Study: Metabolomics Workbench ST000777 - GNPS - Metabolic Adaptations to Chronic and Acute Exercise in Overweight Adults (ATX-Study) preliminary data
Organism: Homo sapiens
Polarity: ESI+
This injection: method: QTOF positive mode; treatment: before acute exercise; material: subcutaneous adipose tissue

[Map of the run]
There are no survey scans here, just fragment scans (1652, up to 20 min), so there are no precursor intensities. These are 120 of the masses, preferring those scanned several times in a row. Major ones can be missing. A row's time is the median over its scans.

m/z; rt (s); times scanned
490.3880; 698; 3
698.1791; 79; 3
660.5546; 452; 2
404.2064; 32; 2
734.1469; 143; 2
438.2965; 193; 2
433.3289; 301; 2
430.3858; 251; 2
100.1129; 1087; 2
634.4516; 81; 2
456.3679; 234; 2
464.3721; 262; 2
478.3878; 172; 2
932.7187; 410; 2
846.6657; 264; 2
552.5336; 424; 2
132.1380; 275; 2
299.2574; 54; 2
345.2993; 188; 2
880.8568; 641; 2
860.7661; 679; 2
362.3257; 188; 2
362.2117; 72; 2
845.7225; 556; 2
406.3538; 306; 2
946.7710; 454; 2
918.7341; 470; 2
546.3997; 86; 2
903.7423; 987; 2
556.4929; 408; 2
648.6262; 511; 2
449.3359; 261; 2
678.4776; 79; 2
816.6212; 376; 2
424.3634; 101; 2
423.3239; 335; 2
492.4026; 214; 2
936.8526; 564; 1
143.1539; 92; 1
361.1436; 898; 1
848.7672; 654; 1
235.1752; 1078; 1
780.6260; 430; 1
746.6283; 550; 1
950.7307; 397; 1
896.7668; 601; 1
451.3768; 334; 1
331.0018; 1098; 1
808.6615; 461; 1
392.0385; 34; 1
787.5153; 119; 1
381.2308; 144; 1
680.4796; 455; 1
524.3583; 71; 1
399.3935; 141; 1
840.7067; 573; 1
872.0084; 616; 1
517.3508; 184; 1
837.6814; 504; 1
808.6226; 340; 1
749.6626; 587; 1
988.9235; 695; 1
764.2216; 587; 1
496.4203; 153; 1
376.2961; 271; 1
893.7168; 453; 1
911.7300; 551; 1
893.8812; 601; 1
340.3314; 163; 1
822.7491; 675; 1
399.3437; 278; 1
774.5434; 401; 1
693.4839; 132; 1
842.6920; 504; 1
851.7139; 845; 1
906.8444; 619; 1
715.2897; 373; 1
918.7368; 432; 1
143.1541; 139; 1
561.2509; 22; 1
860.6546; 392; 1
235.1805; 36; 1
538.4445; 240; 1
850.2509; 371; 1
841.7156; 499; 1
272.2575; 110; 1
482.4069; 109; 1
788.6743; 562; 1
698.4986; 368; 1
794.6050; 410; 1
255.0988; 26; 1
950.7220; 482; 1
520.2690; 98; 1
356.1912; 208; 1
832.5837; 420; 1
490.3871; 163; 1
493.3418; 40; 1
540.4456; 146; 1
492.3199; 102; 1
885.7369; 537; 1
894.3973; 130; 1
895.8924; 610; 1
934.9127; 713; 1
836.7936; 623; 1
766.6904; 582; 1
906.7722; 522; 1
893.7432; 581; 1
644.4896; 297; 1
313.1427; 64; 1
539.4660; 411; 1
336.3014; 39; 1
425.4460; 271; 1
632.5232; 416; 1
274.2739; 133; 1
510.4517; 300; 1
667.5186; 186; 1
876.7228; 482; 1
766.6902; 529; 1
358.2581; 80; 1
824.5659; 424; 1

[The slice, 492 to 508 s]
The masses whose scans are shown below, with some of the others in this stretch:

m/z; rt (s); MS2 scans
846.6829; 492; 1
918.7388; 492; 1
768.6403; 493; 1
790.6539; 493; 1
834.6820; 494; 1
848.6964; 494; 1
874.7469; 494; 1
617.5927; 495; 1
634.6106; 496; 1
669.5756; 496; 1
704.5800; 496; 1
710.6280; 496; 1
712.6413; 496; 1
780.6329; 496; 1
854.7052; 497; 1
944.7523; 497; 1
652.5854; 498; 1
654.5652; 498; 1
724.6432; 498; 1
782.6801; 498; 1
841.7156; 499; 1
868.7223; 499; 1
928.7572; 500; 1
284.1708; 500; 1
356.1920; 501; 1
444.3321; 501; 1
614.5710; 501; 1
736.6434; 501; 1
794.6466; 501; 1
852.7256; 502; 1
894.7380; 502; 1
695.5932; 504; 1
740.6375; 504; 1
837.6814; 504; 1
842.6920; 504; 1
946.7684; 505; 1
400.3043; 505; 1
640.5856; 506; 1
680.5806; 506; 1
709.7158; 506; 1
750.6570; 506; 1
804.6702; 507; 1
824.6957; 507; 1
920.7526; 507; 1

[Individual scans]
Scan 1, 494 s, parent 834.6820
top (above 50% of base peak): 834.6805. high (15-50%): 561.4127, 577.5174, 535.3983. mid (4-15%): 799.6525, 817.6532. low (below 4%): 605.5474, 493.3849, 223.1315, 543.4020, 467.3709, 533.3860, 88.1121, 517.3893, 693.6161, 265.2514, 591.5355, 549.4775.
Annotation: Tentative composition C50H92NO8+. Likely class: Glycerolipids.
Assigned peaks: 223.1315 = C13H19O3+ | 467.3709 = C28H51O5+ | 533.3860 = C32H53O6+ | 535.3983 = C32H55O6+ | 561.4127 = C34H57O6+ | 577.5174 = C37H69O4+ | 605.5474 = C39H73O4+ | 817.6532 = C50H89O8+ (loss of NH3) | 834.6805 = precursor

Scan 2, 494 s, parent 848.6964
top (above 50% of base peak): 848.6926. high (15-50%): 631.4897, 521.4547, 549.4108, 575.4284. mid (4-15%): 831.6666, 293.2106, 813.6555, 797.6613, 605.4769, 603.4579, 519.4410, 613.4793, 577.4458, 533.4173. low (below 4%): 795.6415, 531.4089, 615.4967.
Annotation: Tentative composition C51H94NO8+.
Assigned peaks: 293.2106 = C18H29O3+ | 519.4410 = C33H59O4+ | 521.4547 = C33H61O4+ | 533.4173 = C33H57O5+ | 575.4284 = C35H59O6+ | 577.4458 = C35H61O6+ | 603.4579 = C37H63O6+ | 605.4769 = C37H65O6+ | 615.4967 = C39H67O5+ | 631.4897 = C39H67O6+ | 813.6555 = C51H89O7+ (loss of H2O + NH3) | 831.6666 = C51H91O8+ (loss of NH3) | 848.6926 = precursor

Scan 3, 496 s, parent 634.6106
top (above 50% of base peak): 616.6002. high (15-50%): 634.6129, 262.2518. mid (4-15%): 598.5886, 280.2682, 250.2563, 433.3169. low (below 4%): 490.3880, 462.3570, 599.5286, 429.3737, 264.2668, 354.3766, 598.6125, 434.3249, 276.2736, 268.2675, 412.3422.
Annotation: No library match. Ranked ion formulas (unconfirmed): C41H80NO3+, score 0.94. If right, neutral C41H79NO3, [M+H]+. Under C41H80NO3+: assigned ions: 616.6002 C41H78NO2+, 598.5886 C41H76NO+, 262.2518 C18H32N+. Neutral losses: H2O to 616.6002.

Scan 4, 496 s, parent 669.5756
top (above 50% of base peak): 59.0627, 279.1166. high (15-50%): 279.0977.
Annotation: Tentative composition C39H77N2O6+. Another ion of the same compound would help confirm this.

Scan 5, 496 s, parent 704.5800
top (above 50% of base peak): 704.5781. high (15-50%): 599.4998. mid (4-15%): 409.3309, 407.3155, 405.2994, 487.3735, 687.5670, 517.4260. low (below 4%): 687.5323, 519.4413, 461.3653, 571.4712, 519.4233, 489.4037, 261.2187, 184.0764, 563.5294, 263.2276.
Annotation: [M+NH4]+ of TG 40:4, C43H74O6 (rule-based lipid annotation).
Assigned peaks: 184.0764 = C12H10NO+ | 405.2994 = C25H41O4+ | 407.3155 = C25H43O4+ | 409.3309 = C25H45O4+ | 461.3653 = C29H49O4+ | 517.4260 = C33H57O4+ | 519.4413 = C33H59O4+ | 571.4712 = C37H63O4+ | 599.4998 = C39H67O4+ | 704.5781 = precursor

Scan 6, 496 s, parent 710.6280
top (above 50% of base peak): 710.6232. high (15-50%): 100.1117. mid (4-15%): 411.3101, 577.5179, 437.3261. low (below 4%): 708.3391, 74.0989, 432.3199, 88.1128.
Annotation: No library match. Ranked ion formulas (unconfirmed): C43H84NO6+, score 0.66. Under C43H84NO6+: fragments: 577.5179 C37H69O4+, 411.3101 C24H43O5+.

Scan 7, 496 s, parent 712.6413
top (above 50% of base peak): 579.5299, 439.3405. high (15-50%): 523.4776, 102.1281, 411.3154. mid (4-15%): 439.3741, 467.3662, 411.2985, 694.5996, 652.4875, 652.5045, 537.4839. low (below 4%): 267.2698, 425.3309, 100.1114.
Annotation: Tentative composition C43H86NO6+. This scan alone may not settle the call.

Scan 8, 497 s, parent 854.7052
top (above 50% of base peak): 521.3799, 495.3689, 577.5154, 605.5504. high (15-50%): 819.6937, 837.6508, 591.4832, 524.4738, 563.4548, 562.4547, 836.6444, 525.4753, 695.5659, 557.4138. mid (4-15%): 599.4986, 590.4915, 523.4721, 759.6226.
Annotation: Tentative composition C47H98N3NaO6P+. Another ion of the same compound would help confirm this.

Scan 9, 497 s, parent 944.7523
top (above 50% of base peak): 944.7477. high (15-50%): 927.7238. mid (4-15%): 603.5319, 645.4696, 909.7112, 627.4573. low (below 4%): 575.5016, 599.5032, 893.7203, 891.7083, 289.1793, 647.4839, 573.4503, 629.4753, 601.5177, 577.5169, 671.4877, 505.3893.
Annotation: Tentative composition C57H102NO9+.
Assigned peaks: 289.1793 = C18H25O3+ | 505.3893 = C31H53O5+ | 573.4503 = C36H61O5+ | 575.5016 = C37H67O4+ | 577.5169 = C37H69O4+ | 599.5032 = C39H67O4+ | 601.5177 = C39H69O4+ | 603.5319 = C39H71O4+ | 629.4753 = C39H65O6+ | 645.4696 = C39H65O7+ | 647.4839 = C39H67O7+ | 671.4877 = C41H67O7+ | 891.7083 = C57H95O7+ (loss of 2 H2O + NH3) | 927.7238 = C57H99O9+ (loss of NH3) | 944.7477 = precursor

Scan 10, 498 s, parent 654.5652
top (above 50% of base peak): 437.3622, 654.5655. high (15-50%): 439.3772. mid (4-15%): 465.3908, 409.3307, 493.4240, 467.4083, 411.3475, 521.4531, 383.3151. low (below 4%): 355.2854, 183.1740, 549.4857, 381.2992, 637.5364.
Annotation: triacylglycerol; TG 36:1; C39H72O6; [M+NH4]+. Only the total of carbons and double bonds is known.
Assigned peaks: 383.3151 = C23H43O4+ | 409.3307 = C25H45O4+ | 411.3475 = C25H47O4+ | 437.3622 = C27H49O4+ | 439.3772 = C27H51O4+ | 465.3908 = C29H53O4+ | 467.4083 = C29H55O4+ | 493.4240 = C31H57O4+ | 521.4531 = C33H61O4+ | 654.5655 = precursor

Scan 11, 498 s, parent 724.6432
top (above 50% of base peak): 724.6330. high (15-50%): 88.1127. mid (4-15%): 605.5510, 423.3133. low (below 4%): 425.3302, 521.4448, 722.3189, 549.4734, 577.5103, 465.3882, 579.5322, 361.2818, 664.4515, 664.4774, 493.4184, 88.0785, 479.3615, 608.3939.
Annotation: Tentative composition C44H86NO6+. This scan alone may not settle the call.
Assigned peaks: 579.5322 = C37H71O4+ | 605.5510 = C39H73O4+

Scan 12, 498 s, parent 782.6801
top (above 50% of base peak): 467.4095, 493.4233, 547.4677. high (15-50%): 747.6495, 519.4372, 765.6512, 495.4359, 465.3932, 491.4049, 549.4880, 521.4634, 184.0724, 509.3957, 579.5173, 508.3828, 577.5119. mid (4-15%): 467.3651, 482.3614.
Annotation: Tentative composition C47H92NO7+.

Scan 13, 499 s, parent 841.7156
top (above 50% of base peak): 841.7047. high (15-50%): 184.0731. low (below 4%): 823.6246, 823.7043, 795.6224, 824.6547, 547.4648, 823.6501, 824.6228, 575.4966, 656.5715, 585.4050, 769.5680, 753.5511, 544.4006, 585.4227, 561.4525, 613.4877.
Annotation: [M+H]+ of SM 44:2;O2, C49H97N2O6P (rule-based lipid annotation). Sum composition; the individual chains are not resolved.
Assigned peaks: 184.0731 = C5H15NO4P+ | 656.5715 = C39H79NO4P+ | 823.7043 = C49H96N2O5P+ (loss of H2O)

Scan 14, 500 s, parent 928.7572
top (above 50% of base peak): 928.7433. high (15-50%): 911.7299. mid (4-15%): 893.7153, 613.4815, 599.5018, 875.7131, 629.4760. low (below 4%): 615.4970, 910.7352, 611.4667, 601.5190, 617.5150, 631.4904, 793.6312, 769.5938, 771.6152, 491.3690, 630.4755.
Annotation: Tentative composition C57H102NO8+.
Assigned peaks: 491.3690 = C37H47+ | 599.5018 = C39H67O4+ | 601.5190 = C39H69O4+ | 611.4667 = C39H63O5+ | 613.4815 = C39H65O5+ | 615.4970 = C39H67O5+ | 617.5150 = C39H69O5+ | 629.4760 = C39H65O6+ | 630.4755 = C38H64NO6+ | 631.4904 = C39H67O6+ | 769.5938 = C48H81O7+ | 771.6152 = C48H83O7+ | 875.7131 = C57H95O6+ (loss of 2 H2O + NH3) | 911.7299 = C57H99O8+ (loss of NH3)

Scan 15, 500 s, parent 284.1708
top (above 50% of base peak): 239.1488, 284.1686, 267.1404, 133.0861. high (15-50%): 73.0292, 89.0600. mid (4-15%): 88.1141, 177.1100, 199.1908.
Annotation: C11H26NO7+; most likely C11H22O7 as [M+NH4]+. No structure assigned.
Ranked candidates for C11H22O7 [M+NH4]+: 0.22 O=COCCOCCOCCOCCOCCO (in silico) | 0.78 none of these
Assigned peaks: 73.0292 = C3H5O2+ | 89.0600 = C4H9O2+ | 133.0861 = C6H13O3+ | 239.1488 = C10H23O6+ (loss of CH3NO) | 284.1686 = precursor

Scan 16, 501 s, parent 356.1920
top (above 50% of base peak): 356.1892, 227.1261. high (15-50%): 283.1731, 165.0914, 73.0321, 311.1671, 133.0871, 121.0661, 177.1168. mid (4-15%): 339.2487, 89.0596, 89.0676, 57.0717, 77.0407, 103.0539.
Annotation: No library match. No formula scored well. Low-mass fragments fit 103.0539 C8H7+, 89.0596 C4H9O2+.

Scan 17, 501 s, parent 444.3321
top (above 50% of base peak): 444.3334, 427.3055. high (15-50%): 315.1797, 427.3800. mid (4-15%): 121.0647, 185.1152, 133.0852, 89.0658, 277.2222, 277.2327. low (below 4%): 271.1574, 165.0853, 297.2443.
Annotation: Tentatively CC(C)(C)CC(C)(C)c1ccc(OCCOCCOCCOCCOCCO)cc1 or a related isomer (C24H42O6, [M+NH4]+). Likely class: Benzene and substituted derivatives.
Ranked candidates for C24H42O6 [M+NH4]+: 0.43 CC(C)(C)CC(C)(C)c1ccc(OCCOCCOCCOCCOCCO)cc1 | 0.57 none of these
Assigned peaks: 121.0647 = C8H9O+ | 315.1797 = C16H27O6+ | 427.3055 = C24H43O6+ (loss of NH3) | 444.3334 = precursor

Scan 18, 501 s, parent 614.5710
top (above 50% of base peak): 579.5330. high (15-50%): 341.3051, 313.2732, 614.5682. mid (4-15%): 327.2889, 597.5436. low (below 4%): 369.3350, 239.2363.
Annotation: Lipid: DG 16:0_18:0 (C37H72O5, [M+NH4]+). The spectrum gives chain length, not branching or attachment site.
Assigned peaks: 313.2732 = C19H37O3+ | 327.2889 = C20H39O3+ | 341.3051 = C21H41O3+ | 579.5330 = C37H71O4+ (loss of H2O + NH3) | 597.5436 = C37H73O5+ (loss of NH3) | 614.5682 = precursor

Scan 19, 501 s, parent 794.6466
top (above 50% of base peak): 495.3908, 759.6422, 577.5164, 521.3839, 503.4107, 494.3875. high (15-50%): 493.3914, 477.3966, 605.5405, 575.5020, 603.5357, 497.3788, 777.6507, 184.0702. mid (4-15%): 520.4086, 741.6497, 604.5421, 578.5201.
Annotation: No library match. No formula scored well.

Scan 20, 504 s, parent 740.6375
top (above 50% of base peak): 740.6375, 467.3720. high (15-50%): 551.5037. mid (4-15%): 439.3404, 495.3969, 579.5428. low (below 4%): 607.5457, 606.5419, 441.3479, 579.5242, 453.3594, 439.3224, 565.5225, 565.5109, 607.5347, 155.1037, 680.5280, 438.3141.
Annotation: Tentative composition C44H86NO7+.
Assigned peaks: 439.3404 = C26H47O5+ | 467.3720 = C28H51O5+ | 551.5037 = C35H67O4+ | 606.5419 = C38H72NO4+ | 607.5457 = C42H71O2+ | 740.6375 = precursor

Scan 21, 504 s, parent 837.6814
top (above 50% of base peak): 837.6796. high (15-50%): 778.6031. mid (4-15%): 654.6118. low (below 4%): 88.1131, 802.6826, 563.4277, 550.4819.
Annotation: Ion formula C47H95N2NaO6P+; adduct and structure open. This scan alone may not settle the call.

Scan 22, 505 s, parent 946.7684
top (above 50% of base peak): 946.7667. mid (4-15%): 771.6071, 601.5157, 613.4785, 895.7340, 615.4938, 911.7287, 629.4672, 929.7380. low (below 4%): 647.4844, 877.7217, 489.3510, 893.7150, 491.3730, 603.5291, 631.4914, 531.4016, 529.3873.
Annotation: Tentative composition C57H104NO9+.
Assigned peaks: 489.3510 = C37H45+ | 491.3730 = C30H51O5+ | 529.3873 = C33H53O5+ | 531.4016 = C33H55O5+ | 601.5157 = C39H69O4+ | 613.4785 = C39H65O5+ | 629.4672 = C38H63NO6+• | 631.4914 = C39H67O6+ | 647.4844 = C39H67O7+ | 911.7287 = C57H99O8+ (loss of H2O + NH3) | 929.7380 = C57H101O9+ (loss of NH3) | 946.7667 = precursor

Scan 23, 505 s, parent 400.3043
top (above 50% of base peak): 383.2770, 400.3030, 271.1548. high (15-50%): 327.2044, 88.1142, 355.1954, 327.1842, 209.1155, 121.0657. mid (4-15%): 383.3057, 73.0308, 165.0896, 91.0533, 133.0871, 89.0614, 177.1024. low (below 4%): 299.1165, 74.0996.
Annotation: Tentative composition C22H42NO5+. This spectrum alone may not be enough to confirm it.
Ranked candidates for C22H38O5 [M+NH4]+: 0.22 Triton X-45(n=4), CC(C)(C)CC(C)(C)c1ccc(OCCOCCOCCOCCO)cc1 | 0.78 none of these
Assigned peaks: 91.0533 = C7H7+ | 121.0657 = C8H9O+ | 271.1548 = C14H23O5+ | 383.2770 = C22H39O5+ (loss of NH3) | 400.3030 = precursor

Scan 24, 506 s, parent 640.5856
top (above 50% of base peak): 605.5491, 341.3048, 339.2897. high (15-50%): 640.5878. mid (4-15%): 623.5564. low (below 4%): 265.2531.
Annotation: diacylglycerol; DG 18:0_18:1; C39H74O5; [M+NH4]+. Chain lengths come from the fragments; sn-positions and double-bond positions are open.
Assigned peaks: 339.2897 = C21H39O3+ | 341.3048 = C21H41O3+ | 605.5491 = C39H73O4+ (loss of H2O + NH3) | 640.5878 = precursor

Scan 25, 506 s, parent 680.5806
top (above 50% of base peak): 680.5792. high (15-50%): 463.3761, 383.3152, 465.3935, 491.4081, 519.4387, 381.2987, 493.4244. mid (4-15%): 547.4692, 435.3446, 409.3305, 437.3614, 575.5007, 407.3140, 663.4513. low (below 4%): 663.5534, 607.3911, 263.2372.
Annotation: [M+NH4]+ of TG 38:2, C41H74O6 (rule-based lipid annotation).
Assigned peaks: 263.2372 = C18H31O+ | 381.2987 = C23H41O4+ | 383.3152 = C23H43O4+ | 407.3140 = C25H43O4+ | 409.3305 = C25H45O4+ | 435.3446 = C27H47O4+ | 437.3614 = C27H49O4+ | 463.3761 = C29H51O4+ | 465.3935 = C29H53O4+ | 491.4081 = C31H55O4+ | 493.4244 = C31H57O4+ | 519.4387 = C33H59O4+ | 547.4692 = C35H63O4+ | 575.5007 = C37H67O4+ | 663.5534 = C41H75O6+ (loss of NH3) | 680.5792 = precursor

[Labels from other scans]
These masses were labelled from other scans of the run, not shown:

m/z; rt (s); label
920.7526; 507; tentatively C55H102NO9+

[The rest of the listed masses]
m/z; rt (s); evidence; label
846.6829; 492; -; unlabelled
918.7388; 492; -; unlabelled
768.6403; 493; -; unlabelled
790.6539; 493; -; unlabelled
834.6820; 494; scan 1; tentatively C50H92NO8+
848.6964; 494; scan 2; tentatively C51H94NO8+
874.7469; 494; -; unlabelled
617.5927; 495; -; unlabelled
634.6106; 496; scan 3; unlabelled
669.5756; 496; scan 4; tentatively C39H77N2O6+
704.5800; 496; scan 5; TG 40:4, C43H74O6 [M+NH4]+
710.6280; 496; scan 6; unlabelled
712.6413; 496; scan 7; tentatively C43H86NO6+
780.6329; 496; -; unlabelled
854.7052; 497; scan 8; tentatively C47H98N3NaO6P+
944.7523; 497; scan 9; tentatively C57H102NO9+
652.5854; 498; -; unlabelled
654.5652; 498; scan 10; TG 36:1, C39H72O6 [M+NH4]+
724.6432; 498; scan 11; tentatively C44H86NO6+
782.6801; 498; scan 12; tentatively C47H92NO7+
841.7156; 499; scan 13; SM 44:2;O2, C49H97N2O6P [M+H]+
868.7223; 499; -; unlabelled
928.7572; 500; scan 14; tentatively C57H102NO8+
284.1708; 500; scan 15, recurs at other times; probably C11H22O7 [M+NH4]+ (perhaps background, or a peak's tail)
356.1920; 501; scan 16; unlabelled
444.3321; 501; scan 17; tentatively CC(C)(C)CC(C)(C)c1ccc(OCCOCCOCCOCCOCCO)cc1 or an isomer, C24H42O6 [M+NH4]+, usually a lab contaminant
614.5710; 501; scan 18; DG 16:0_18:0, C37H72O5 [M+NH4]+
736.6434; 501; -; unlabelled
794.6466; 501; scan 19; unlabelled
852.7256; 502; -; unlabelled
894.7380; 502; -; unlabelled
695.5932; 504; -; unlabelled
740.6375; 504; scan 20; tentatively C44H86NO7+
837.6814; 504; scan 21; probably C47H95N2NaO6P+
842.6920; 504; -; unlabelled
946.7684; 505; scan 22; tentatively C57H104NO9+
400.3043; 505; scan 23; tentatively C22H42NO5+
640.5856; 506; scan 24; DG 18:0_18:1, C39H74O5 [M+NH4]+
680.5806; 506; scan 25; TG 38:2, C41H74O6 [M+NH4]+
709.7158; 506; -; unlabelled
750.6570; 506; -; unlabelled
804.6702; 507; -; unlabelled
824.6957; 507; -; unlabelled